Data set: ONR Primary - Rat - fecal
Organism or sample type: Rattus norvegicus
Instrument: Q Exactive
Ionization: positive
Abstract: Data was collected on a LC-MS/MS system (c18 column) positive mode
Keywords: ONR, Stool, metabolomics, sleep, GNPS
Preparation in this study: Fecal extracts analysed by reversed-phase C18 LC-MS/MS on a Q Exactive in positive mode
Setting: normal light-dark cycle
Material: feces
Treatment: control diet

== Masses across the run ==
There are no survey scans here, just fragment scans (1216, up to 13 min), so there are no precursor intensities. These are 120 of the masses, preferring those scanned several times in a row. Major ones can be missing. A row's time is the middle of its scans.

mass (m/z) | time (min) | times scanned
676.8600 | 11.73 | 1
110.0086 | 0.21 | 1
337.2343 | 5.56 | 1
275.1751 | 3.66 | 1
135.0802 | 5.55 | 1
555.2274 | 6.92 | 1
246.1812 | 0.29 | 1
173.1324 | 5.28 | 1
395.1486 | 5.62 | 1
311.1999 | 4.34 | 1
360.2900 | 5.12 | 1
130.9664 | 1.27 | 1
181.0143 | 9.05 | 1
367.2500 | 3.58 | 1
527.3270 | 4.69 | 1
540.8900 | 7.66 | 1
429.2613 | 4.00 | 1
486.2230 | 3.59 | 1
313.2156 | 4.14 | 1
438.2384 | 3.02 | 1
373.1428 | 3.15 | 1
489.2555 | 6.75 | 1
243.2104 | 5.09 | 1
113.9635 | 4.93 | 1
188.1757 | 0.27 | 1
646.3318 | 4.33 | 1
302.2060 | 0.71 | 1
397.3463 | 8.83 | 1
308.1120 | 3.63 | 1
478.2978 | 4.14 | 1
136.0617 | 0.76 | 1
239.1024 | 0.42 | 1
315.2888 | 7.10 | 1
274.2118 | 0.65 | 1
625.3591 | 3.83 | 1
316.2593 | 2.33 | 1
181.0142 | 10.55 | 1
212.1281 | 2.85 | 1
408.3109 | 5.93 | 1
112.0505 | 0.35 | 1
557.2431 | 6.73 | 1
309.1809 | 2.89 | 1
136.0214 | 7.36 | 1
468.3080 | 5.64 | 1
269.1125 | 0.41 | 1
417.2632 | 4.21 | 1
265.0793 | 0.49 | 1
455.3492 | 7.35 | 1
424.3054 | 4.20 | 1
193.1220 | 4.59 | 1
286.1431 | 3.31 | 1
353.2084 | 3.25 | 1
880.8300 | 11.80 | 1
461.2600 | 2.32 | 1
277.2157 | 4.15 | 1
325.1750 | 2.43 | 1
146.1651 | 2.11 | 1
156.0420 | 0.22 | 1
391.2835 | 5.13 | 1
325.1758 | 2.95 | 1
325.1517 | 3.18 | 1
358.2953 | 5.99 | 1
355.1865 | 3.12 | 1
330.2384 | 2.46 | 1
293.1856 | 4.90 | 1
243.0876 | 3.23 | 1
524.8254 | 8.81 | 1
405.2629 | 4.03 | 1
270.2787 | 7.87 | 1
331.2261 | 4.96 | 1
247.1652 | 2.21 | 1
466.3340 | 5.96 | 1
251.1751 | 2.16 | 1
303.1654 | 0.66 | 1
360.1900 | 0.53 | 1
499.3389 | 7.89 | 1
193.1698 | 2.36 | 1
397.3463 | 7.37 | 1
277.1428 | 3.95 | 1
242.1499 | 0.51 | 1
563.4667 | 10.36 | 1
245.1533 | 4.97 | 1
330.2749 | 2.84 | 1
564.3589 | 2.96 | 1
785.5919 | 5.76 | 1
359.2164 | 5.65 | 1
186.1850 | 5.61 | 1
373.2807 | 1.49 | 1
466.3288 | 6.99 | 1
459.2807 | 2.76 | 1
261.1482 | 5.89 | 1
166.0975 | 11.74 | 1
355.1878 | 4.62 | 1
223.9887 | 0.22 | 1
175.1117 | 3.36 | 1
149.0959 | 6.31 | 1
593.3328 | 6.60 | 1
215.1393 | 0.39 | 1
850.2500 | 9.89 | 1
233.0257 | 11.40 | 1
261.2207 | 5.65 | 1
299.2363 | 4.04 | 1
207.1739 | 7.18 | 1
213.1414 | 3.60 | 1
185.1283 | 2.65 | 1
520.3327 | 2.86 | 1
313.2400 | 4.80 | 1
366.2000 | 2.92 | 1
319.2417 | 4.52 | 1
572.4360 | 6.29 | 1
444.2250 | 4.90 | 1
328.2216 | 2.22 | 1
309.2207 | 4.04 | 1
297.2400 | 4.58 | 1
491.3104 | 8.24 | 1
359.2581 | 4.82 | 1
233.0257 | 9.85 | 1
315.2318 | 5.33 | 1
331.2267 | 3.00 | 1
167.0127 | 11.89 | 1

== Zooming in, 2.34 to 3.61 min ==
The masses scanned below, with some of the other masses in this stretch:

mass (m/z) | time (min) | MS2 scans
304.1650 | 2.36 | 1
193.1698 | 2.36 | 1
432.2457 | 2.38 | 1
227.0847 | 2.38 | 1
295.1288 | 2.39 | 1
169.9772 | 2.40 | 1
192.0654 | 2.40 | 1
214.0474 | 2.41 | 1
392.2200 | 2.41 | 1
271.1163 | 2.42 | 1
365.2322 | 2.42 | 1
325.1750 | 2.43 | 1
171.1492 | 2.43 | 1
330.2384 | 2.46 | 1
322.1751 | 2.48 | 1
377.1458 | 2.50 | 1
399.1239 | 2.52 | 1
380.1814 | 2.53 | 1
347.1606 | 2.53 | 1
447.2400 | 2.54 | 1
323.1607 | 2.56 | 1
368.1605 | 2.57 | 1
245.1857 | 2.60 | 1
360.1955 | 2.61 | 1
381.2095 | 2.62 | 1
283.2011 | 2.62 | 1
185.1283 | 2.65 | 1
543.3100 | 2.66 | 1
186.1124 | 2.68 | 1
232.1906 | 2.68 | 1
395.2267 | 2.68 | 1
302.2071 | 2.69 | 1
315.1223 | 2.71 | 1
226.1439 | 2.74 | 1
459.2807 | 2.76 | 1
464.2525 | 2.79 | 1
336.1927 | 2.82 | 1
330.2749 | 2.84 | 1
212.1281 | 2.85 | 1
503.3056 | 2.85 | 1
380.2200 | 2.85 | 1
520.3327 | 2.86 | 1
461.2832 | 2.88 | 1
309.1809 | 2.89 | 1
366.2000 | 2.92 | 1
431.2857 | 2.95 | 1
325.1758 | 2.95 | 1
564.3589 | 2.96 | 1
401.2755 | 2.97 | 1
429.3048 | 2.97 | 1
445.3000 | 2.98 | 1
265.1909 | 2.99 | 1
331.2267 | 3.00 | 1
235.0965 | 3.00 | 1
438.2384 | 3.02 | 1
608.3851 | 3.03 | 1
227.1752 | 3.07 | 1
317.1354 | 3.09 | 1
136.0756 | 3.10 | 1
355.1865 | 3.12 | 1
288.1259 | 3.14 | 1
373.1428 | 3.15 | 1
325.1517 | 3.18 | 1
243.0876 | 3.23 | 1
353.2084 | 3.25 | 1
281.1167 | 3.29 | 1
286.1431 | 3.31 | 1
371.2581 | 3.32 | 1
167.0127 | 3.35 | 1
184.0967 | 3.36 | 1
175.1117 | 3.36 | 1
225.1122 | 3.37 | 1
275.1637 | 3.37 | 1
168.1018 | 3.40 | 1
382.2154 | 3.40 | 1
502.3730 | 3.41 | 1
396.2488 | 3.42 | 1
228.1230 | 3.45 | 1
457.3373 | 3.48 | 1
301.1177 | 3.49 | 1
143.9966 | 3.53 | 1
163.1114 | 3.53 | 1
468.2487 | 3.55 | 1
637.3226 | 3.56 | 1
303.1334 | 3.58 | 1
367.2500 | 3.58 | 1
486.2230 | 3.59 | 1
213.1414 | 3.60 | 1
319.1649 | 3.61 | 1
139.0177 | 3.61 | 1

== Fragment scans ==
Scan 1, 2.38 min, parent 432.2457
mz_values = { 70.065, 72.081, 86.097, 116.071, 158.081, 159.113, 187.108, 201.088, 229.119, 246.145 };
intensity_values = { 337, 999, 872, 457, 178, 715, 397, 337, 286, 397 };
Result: Ion formula probably C18H34N5O7+.
Peak formulas, by exact mass:
  70.065 = C4H8N+
  72.081 = C4H10N+
  86.097 = C5H12N+
  116.071 = C5H10NO2+
  158.081 = C7H12NO3+
  159.113 = C7H15N2O2+
  187.108 = C8H15N2O3+
  201.088 = C8H13N2O4+
  229.119 = C10H17N2O4+
  246.145 = C10H20N3O4+

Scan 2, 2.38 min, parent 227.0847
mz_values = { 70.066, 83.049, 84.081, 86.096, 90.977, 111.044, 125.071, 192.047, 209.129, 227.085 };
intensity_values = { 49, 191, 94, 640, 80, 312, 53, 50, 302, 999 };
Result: Ion C10H15N2O2S+, likely [M+H]+ of C10H14N2O2S; structure open. This scan alone may not settle the call.
Peak formulas, by exact mass:
  70.066 = C4H8N+
  83.049 = C5H7O+
  84.081 = C5H10N+
  86.096 = C5H12N+
  111.044 = C6H7O2+
  125.071 = C6H9N2O+
  192.047 = C10H10NOS+
  227.085 = C10H15N2O2S+ (precursor)

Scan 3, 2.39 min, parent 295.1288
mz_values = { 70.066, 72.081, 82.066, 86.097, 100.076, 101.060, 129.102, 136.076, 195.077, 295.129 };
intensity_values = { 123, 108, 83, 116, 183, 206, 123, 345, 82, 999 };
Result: Ion formula probably C14H19N2O5+.
Peak formulas, by exact mass:
  70.066 = C4H8N+
  72.081 = C4H10N+
  82.066 = C5H8N+
  86.097 = C5H12N+
  100.076 = C5H10NO+
  101.060 = C5H9O2+
  129.102 = C6H13N2O+
  136.076 = C8H10NO+
  195.077 = C9H11N2O3+
  295.129 = C14H19N2O5+ (precursor)

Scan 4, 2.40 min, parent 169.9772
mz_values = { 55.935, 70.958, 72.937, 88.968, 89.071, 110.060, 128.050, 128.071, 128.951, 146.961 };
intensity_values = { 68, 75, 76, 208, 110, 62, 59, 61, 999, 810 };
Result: Reads as inorganic or metal-containing ion.

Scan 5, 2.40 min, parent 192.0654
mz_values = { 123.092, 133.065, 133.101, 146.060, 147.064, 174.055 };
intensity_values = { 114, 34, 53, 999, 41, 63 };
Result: [M+H]+ of C10H9NO3; best candidate, uncertain: 5-hydroxyindole-3-acetic acid, O=C(O)Cc1c[nH]c2ccc(O)cc12.
Structure candidates for C10H9NO3 [M+H]+, most likely first:
  56% 5-hydroxyindole-3-acetic acid, O=C(O)Cc1c[nH]c2ccc(O)cc12
  7% (2-oxo-2,3-dihydro-1H-indol-3-yl)acetic acid, O=C(O)CC1C(O)=Nc2ccccc21
  37% none of these
Peak formulas, by exact mass:
  146.060 = C9H8NO+
  174.055 = C10H8NO2+

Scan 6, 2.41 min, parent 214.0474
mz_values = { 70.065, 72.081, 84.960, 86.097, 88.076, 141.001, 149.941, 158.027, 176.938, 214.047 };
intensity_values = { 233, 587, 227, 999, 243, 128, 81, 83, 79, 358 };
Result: Elutes with scan 5, and the two masses fit one molecule, C10H9NO3, as [M+H]+ there and [M+Na]+ here. That would make the ion C10H9NNaO3+.

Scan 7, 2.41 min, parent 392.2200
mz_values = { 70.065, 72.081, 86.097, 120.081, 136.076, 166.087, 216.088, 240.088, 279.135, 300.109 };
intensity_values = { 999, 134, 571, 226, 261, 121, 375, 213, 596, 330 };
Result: By mass alone: 166.087 C9H12NO2+, 136.076 C8H10NO+, 120.081 C8H10N+, 86.097 C5H12N+, 72.081 C4H10N+, 70.065 C4H8N+. Often a marker: 136.076 (tyrosine immonium), 120.081 (phenylalanine immonium), 86.097 (leucine or isoleucine immonium); isomers are possible.

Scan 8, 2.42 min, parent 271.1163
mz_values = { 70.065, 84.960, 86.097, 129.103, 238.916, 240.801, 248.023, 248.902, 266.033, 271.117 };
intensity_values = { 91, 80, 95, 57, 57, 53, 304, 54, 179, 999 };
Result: By mass alone: 129.103 C6H13N2O+, 86.097 C5H12N+, 70.065 C4H8N+. Often a marker: 86.097 (leucine or isoleucine immonium), 70.065 (proline immonium); isomers are possible.

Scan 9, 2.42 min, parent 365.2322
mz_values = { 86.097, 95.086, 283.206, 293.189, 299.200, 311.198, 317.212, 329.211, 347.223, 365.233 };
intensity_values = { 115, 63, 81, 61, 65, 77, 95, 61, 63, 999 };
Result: Neutral losses: H2O to 347.223, 2 H2O to 329.211. By mass alone: 95.086 C7H11+, 86.097 C5H12N+. Often a marker: 86.097 (leucine or isoleucine immonium); isomers are possible.

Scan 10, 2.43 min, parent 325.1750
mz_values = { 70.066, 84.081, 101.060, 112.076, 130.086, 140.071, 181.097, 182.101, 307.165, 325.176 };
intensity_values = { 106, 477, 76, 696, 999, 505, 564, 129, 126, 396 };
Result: Ion formula probably C16H25N2O5+. This scan alone may not settle the call.
Peak formulas, by exact mass:
  70.066 = C4H8N+
  84.081 = C5H10N+
  101.060 = C5H9O2+
  112.076 = C6H10NO+
  130.086 = C6H12NO2+
  140.071 = C7H10NO2+
  181.097 = C9H13N2O2+
  307.165 = C16H23N2O4+
  325.176 = C16H25N2O5+ (precursor)

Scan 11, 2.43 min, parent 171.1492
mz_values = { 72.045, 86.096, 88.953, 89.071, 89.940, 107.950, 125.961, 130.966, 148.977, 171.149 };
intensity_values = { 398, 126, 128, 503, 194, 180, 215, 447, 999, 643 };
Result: Ion formula probably C9H19N2O+. Much of the strong signal is not assigned to this ion.

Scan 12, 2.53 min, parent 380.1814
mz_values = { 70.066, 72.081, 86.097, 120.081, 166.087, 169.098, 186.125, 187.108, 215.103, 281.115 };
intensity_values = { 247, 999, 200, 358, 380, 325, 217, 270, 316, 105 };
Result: [M+H]+ of C18H25N3O6; a weak lead is Val-Asp-Phe, CC(C)C(N)C(=O)NC(CC(=O)O)C(=O)NC(Cc1ccccc1)C(=O)O or something close to it. Class: Polypeptides.
Peak formulas, by exact mass:
  70.066 = C4H8N+
  72.081 = C4H10N+
  86.097 = C5H12N+
  120.081 = C8H10N+
  166.087 = C9H12NO2+
  169.098 = C8H13N2O2+
  187.108 = C8H15N2O3+
  215.103 = C9H15N2O4+
  281.115 = C16H15N3O2+•

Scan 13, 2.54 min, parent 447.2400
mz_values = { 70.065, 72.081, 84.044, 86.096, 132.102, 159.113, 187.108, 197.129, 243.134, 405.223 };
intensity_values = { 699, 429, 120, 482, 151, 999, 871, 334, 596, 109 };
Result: By mass alone: 159.113 C7H15N2O2+, 132.102 C6H14NO2+, 86.096 C5H12N+, 84.044 C4H6NO+, 72.081 C4H10N+, 70.065 C4H8N+. Often a marker: 86.096 (leucine or isoleucine immonium), 70.065 (proline immonium); isomers are possible.

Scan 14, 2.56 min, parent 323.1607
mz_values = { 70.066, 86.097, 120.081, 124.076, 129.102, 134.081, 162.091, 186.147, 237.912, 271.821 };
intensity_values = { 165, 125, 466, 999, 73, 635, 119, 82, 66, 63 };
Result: Ion formula probably C16H23N2O5+.
Peak formulas, by exact mass:
  70.066 = C4H8N+
  86.097 = C5H12N+
  120.081 = C8H10N+
  124.076 = C7H10NO+
  129.102 = C6H13N2O+
  134.081 = C5H12NO3+
  162.091 = C10H12NO+

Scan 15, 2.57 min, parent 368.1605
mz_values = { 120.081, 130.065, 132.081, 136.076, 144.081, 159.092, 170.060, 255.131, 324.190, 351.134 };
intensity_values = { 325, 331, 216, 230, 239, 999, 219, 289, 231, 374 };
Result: [M+H]+ of C20H21N3O4; probably Tryptophyltyrosine, NC(Cc1c[nH]c2ccccc12)C(=O)NC(Cc1ccc(O)cc1)C(=O)O or a near isomer.
Peak formulas, by exact mass:
  120.081 = C8H10N+
  130.065 = C9H8N+
  132.081 = C9H10N+
  136.076 = C8H10NO+
  144.081 = C10H10N+
  159.092 = C10H11N2+
  170.060 = C11H8NO+
  351.134 = C20H19N2O4+

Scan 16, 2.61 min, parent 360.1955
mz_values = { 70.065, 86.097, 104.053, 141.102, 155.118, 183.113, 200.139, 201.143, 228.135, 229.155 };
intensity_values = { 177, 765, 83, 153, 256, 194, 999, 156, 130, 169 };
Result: [M+H]+ of C16H29N3O4S; a weak lead is Met-Pro-Ile, CCC(C)C(NC(=O)C1CCCN1C(=O)C(N)CCSC)C(=O)O or something close to it.
Structure candidates for C16H29N3O4S [M+H]+, most likely first:
  23% Met-Pro-Ile, CCC(C)C(NC(=O)C1CCCN1C(=O)C(N)CCSC)C(=O)O
  77% none of these
Peak formulas, by exact mass:
  70.065 = C4H8N+
  86.097 = C5H12N+
  104.053 = C4H10NS+
  141.102 = C7H13N2O+
  155.118 = C8H15N2O+
  183.113 = C9H15N2O2+
  200.139 = C9H18N3O2+
  228.135 = C10H18N3O3+
  229.155 = C11H21N2O3+

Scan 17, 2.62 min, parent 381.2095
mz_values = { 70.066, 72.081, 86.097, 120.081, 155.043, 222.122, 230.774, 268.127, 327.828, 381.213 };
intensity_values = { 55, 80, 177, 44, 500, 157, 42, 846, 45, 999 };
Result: Ion C16H30N4NaO5+, likely [M+Na]+ of C16H30N4O5; structure open.
Peak formulas, by exact mass:
  70.066 = C4H8N+
  72.081 = C4H10N+
  86.097 = C5H12N+
  120.081 = C8H10N+
  155.043 = C4H8N2NaO3+
  222.122 = C9H17N3NaO2+
  268.127 = C10H19N3NaO4+
  381.213 = C16H30N4NaO5+ (precursor)

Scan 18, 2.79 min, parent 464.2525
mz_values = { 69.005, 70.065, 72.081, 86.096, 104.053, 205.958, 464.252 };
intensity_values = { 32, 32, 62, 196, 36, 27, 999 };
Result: Ion C25H35N3NaO4+, likely [M+Na]+ of C25H35N3O4; structure open. Another ion of the same compound would help confirm this.
Peak formulas, by exact mass:
  70.065 = C4H8N+
  72.081 = C4H10N+
  86.096 = C5H12N+
  464.252 = C25H35N3NaO4+ (precursor)

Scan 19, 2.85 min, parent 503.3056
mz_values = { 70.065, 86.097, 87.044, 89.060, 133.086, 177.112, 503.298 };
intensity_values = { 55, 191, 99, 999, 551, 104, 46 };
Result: By mass alone: 133.086 C6H13O3+, 89.060 C4H9O2+, 87.044 C4H7O2+, 86.097 C5H12N+, 70.065 C4H8N+. Often a marker: 133.086 (polyethylene glycol unit), 89.060 (polyethylene glycol unit), 86.097 (leucine or isoleucine immonium); isomers are possible.

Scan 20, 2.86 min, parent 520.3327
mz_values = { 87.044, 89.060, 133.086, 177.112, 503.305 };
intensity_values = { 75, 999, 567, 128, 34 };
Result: undecaethylene glycol, C22H46O12, [M+NH4]+, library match (level 2). SMILES OCCOCCOCCOCCOCCOCCOCCOCCOCCOCCOCCO No standard was run, so an isomer is possible.
Peak formulas, by exact mass:
  87.044 = C4H7O2+
  89.060 = C4H9O2+ (piece *CCOCCO)
  133.086 = C6H13O3+ (piece *CCOCCOCCO)
  177.112 = C8H17O4+ (piece *CCOCCOCCOCCO)
  503.305 = C22H47O12+

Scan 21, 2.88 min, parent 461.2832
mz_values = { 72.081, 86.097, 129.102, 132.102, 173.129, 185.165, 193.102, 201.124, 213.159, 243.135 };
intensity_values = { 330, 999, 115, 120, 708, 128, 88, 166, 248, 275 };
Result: By mass alone: 173.129 C8H17N2O2+, 132.102 C6H14NO2+, 129.102 C6H13N2O+, 86.097 C5H12N+, 72.081 C4H10N+. Often a marker: 86.097 (leucine or isoleucine immonium); isomers are possible.

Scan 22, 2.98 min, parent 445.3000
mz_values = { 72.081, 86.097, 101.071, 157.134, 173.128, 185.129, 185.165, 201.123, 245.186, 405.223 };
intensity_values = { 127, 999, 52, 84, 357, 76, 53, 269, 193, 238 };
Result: Ion C21H41N4O6+, likely [M+H]+ of C21H40N4O6; structure open. This scan alone may not settle the call.
Peak formulas, by exact mass:
  72.081 = C4H10N+
  86.097 = C5H12N+
  101.071 = C4H9N2O+
  157.134 = C8H17N2O+
  173.128 = C8H17N2O2+
  185.129 = C9H17N2O2+
  185.165 = C10H21N2O+
  201.123 = C9H17N2O3+
  245.186 = C12H25N2O3+

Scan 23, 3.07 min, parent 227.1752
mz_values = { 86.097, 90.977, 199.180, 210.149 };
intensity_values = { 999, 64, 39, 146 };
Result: The ion is C12H23N2O2+.
Peak formulas, by exact mass:
  86.097 = C5H12N+
  210.149 = C12H20NO2+

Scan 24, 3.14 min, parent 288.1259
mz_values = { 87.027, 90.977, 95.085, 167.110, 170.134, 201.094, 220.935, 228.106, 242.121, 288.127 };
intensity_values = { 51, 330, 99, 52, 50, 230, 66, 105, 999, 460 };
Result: The ion is C13H22NO4S+.
Peak formulas, by exact mass:
  87.027 = C4H7S+
  95.085 = C7H11+
  201.094 = C10H17O2S+
  228.106 = C11H18NO2S+
  242.121 = C12H20NO2S+
  288.127 = C13H22NO4S+ (precursor)

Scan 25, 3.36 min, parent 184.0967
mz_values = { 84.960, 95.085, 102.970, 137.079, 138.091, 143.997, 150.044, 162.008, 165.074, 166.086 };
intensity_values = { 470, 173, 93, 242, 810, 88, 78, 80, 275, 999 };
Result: Ion C9H14NO3+, likely [M+H]+ of C9H13NO3; structure open.
Peak formulas, by exact mass:
  95.085 = C7H11+
  138.091 = C8H12NO+
  166.086 = C9H12NO2+

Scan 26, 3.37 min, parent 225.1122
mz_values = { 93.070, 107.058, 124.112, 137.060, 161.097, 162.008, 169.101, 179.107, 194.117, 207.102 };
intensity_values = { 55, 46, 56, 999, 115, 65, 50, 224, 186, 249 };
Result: Ion C12H17O4+, likely [M+H]+ of C12H16O4; structure open.
Peak formulas, by exact mass:
  93.070 = C7H9+
  137.060 = C8H9O2+
  161.097 = C11H13O+
  179.107 = C11H15O2+
  207.102 = C12H15O3+

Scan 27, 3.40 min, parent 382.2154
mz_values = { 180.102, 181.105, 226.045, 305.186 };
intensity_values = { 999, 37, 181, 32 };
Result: Candidate ion formulas, none certain: C19H32N3O3S+ 0.55. If right, neutral C19H31N3O3S, [M+H]+.

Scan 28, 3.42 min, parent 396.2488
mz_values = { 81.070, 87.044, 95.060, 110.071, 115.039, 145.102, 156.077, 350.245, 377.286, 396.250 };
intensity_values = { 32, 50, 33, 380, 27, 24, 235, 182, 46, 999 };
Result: Ion C20H34N3O5+, likely [M+H]+ of C20H33N3O5; structure open.
Structure candidates for C20H33N3O5 [M+H]+, most likely first:
  20% O=C(O)CCCCCCCCCCCCC(=O)NC(Cc1cnc[nH]1)C(=O)O (in silico)
  80% none of these
Peak formulas, by exact mass:
  81.070 = C6H9+
  87.044 = C4H7O2+
  95.060 = C5H7N2+
  110.071 = C5H8N3+
  115.039 = C5H7O3+
  145.102 = C11H13+
  156.077 = C6H10N3O2+
  350.245 = C19H32N3O3+
  396.250 = C20H34N3O5+ (precursor)

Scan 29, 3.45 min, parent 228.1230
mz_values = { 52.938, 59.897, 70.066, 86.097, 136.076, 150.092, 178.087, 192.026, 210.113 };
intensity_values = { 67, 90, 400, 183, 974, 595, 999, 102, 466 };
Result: Ion C11H18NO4+, likely [M+H]+ of C11H17NO4; structure open.
Structure candidates for C11H17NO4 [M+H]+, most likely first:
  9% COC(=O)C1=C(C)NC(C)=C(C(O)OC)C1
  4% Dimetofrine, CNCC(O)c1cc(OC)c(O)c(OC)c1
  3% COC(=O)CCCN=CC(C(C)=O)=C(C)O
  84% none of these
Peak formulas, by exact mass:
  70.066 = C4H8N+
  86.097 = C5H12N+
  136.076 = C8H10NO+
  150.092 = C9H12NO+
  178.087 = C10H12NO2+
  210.113 = C11H16NO3+

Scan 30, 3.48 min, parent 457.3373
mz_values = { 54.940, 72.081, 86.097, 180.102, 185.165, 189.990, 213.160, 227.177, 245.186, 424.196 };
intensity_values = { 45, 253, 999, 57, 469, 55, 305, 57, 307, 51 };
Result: Ion C23H45N4O5+, likely [M+H]+ of C23H44N4O5; structure open.
Peak formulas, by exact mass:
  72.081 = C4H10N+
  86.097 = C5H12N+
  180.102 = C10H14NO2+
  185.165 = C10H21N2O+
  213.160 = C11H21N2O2+
  245.186 = C12H25N2O3+

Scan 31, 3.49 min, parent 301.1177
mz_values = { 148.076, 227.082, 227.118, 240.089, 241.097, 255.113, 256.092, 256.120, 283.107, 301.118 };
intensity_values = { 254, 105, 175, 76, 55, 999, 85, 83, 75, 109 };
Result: Ion C16H17N2O4+, likely [M+H]+ of C16H16N2O4; structure open.
Structure candidates for C16H16N2O4 [M+H]+, most likely first:
  5% C=CC1=C(C)C(=CC2=C(C)C(=CCC(=O)O)C(=O)N2)NC1=O (in silico)
  5% C=CC1=C(C)C(=O)NC1=CC1=C(C)C(=CCC(=O)O)C(=O)N1 (in silico)
  90% none of these
Peak formulas, by exact mass:
  148.076 = C9H10NO+
  227.082 = C13H11N2O2+
  227.118 = C14H15N2O+
  241.097 = C14H13N2O2+
  255.113 = C15H15N2O2+
  283.107 = C16H15N2O3+
  301.118 = C16H17N2O4+ (precursor)

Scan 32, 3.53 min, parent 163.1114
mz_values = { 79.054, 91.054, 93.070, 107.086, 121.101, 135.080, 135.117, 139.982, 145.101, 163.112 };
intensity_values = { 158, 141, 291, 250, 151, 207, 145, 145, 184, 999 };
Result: The ion is C11H15O+.
Peak formulas, by exact mass:
  79.054 = C6H7+
  91.054 = C7H7+
  93.070 = C7H9+
  107.086 = C8H11+
  121.101 = C9H13+
  135.080 = C9H11O+
  135.117 = C10H15+
  145.101 = C11H13+
  163.112 = C11H15O+ (precursor)

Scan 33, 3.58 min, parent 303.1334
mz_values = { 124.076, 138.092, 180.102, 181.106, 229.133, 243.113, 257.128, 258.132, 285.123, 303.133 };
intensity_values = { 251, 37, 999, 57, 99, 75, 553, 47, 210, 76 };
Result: Ion C16H19N2O4+, likely [M+H]+ of C16H18N2O4; structure open.
Structure candidates for C16H18N2O4 [M+H]+, most likely first:
  17% C=CC1=C(C)C(=CC2=C(C)C(CCC(=O)O)C(=O)N2)NC1=O
  83% none of these
Peak formulas, by exact mass:
  124.076 = C7H10NO+
  180.102 = C10H14NO2+
  229.133 = C14H17N2O+
  243.113 = C14H15N2O2+
  257.128 = C15H17N2O2+
  285.123 = C16H17N2O3+
  303.133 = C16H19N2O4+ (precursor)

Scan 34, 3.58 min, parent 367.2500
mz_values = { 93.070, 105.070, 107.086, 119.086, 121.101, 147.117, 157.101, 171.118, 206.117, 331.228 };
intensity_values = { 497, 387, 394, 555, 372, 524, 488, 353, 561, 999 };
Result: By mass alone: 157.101 C12H13+, 147.117 C11H15+, 121.101 C9H13+, 119.086 C9H11+, 107.086 C8H11+, 105.070 C8H9+, 93.070 C7H9+.

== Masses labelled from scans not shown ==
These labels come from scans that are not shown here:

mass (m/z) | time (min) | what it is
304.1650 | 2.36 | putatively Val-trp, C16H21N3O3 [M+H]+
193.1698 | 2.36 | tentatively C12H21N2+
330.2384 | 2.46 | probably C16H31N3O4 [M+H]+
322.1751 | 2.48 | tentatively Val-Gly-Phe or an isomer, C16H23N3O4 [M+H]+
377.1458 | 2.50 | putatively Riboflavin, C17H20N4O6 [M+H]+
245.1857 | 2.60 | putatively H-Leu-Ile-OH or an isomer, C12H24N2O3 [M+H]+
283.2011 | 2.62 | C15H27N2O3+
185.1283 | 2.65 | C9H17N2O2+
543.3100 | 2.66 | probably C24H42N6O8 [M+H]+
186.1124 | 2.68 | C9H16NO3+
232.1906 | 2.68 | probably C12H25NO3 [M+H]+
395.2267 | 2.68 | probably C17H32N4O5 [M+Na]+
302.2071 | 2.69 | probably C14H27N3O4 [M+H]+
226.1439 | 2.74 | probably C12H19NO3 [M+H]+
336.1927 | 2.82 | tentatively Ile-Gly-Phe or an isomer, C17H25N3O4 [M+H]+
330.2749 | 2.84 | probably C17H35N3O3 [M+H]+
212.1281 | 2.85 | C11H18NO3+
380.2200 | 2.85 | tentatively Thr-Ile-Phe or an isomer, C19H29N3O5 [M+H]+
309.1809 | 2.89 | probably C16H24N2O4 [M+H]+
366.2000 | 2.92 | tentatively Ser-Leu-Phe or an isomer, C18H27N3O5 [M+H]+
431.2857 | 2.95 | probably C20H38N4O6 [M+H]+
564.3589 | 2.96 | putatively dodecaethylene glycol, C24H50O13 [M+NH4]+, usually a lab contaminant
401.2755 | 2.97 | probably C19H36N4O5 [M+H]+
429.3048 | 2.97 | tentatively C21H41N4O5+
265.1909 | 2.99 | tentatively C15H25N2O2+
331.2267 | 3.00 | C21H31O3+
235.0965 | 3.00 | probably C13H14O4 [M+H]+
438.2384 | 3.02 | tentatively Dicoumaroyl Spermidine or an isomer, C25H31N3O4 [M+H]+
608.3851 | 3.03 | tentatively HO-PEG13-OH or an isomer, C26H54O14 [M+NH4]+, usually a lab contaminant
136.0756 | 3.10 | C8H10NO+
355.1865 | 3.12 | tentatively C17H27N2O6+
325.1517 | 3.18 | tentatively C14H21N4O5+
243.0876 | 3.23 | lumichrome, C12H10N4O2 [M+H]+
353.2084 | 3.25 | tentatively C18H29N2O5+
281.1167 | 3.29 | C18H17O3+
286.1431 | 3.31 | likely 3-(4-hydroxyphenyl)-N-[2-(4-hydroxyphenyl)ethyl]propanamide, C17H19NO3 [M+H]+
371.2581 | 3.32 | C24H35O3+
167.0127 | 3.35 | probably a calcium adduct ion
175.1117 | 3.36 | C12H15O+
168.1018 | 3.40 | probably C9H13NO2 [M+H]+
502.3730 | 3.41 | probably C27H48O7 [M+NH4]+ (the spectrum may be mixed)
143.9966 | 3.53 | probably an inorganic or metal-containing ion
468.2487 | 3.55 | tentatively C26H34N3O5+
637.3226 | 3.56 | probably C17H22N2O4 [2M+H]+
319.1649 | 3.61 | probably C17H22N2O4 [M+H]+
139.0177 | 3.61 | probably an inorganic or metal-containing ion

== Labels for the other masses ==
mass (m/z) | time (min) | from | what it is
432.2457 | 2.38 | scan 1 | tentatively C18H34N5O7+
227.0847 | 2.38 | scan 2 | probably C10H14N2O2S [M+H]+
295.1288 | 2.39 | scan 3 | tentatively C14H19N2O5+
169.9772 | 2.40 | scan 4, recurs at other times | probably an inorganic or metal-containing ion (perhaps background, or a peak's tail)
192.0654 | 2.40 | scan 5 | tentatively 5-hydroxyindole-3-acetic acid, C10H9NO3 [M+H]+
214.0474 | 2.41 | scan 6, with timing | probably [M+Na]+ of the molecule that gives 192.0654 (tentatively 5-hydroxyindole-3-acetic acid)
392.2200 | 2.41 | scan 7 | unknown
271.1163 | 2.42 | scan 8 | unknown
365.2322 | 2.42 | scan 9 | unknown
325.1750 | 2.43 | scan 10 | tentatively C16H25N2O5+
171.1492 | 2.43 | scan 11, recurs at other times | tentatively C9H19N2O+ (the spectrum may be mixed) (perhaps background, or a peak's tail)
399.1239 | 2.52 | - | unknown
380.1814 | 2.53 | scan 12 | tentatively Val-Asp-Phe or an isomer, C18H25N3O6 [M+H]+
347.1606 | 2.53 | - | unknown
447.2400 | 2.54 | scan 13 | unknown
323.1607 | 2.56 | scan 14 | tentatively C16H23N2O5+
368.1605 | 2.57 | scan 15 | likely Tryptophyltyrosine or an isomer, C20H21N3O4 [M+H]+
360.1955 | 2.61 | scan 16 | tentatively Met-Pro-Ile or an isomer, C16H29N3O4S [M+H]+
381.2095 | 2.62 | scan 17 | probably C16H30N4O5 [M+Na]+
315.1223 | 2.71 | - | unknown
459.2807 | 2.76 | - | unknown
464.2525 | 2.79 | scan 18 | probably C25H35N3O4 [M+Na]+
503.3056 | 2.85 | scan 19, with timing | probably [M+H]+ of the molecule that gives 520.3327 (putatively undecaethylene glycol), usually a lab contaminant
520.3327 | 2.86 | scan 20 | putatively undecaethylene glycol, C22H46O12 [M+NH4]+, usually a lab contaminant
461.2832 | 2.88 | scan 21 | unknown
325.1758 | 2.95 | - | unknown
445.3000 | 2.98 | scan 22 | probably C21H40N4O6 [M+H]+
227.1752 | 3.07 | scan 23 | C12H23N2O2+
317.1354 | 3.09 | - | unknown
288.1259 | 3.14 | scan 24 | C13H22NO4S+
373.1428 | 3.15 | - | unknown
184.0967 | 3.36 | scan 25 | probably C9H13NO3 [M+H]+
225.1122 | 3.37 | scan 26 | probably C12H16O4 [M+H]+
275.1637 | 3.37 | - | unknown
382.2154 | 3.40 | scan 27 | unknown
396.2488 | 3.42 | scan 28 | probably C20H33N3O5 [M+H]+
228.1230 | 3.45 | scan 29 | probably C11H17NO4 [M+H]+
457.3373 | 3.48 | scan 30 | probably C23H44N4O5 [M+H]+
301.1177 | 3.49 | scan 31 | probably C16H16N2O4 [M+H]+
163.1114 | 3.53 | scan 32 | C11H15O+
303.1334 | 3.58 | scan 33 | probably C16H18N2O4 [M+H]+
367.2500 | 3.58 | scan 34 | unknown
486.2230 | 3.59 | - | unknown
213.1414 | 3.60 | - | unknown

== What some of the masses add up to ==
- At 2.40 min, 2 masses probably come from one molecule, tentatively 5-hydroxyindole-3-acetic acid (C10H9NO3): 192.0654 [M+H]+ and 214.0474 [M+Na]+.
- At 2.86 min, 2 masses probably come from one molecule, putatively undecaethylene glycol (C22H46O12), usually a lab contaminant: 520.3327 [M+NH4]+ and 503.3056 [M+H]+.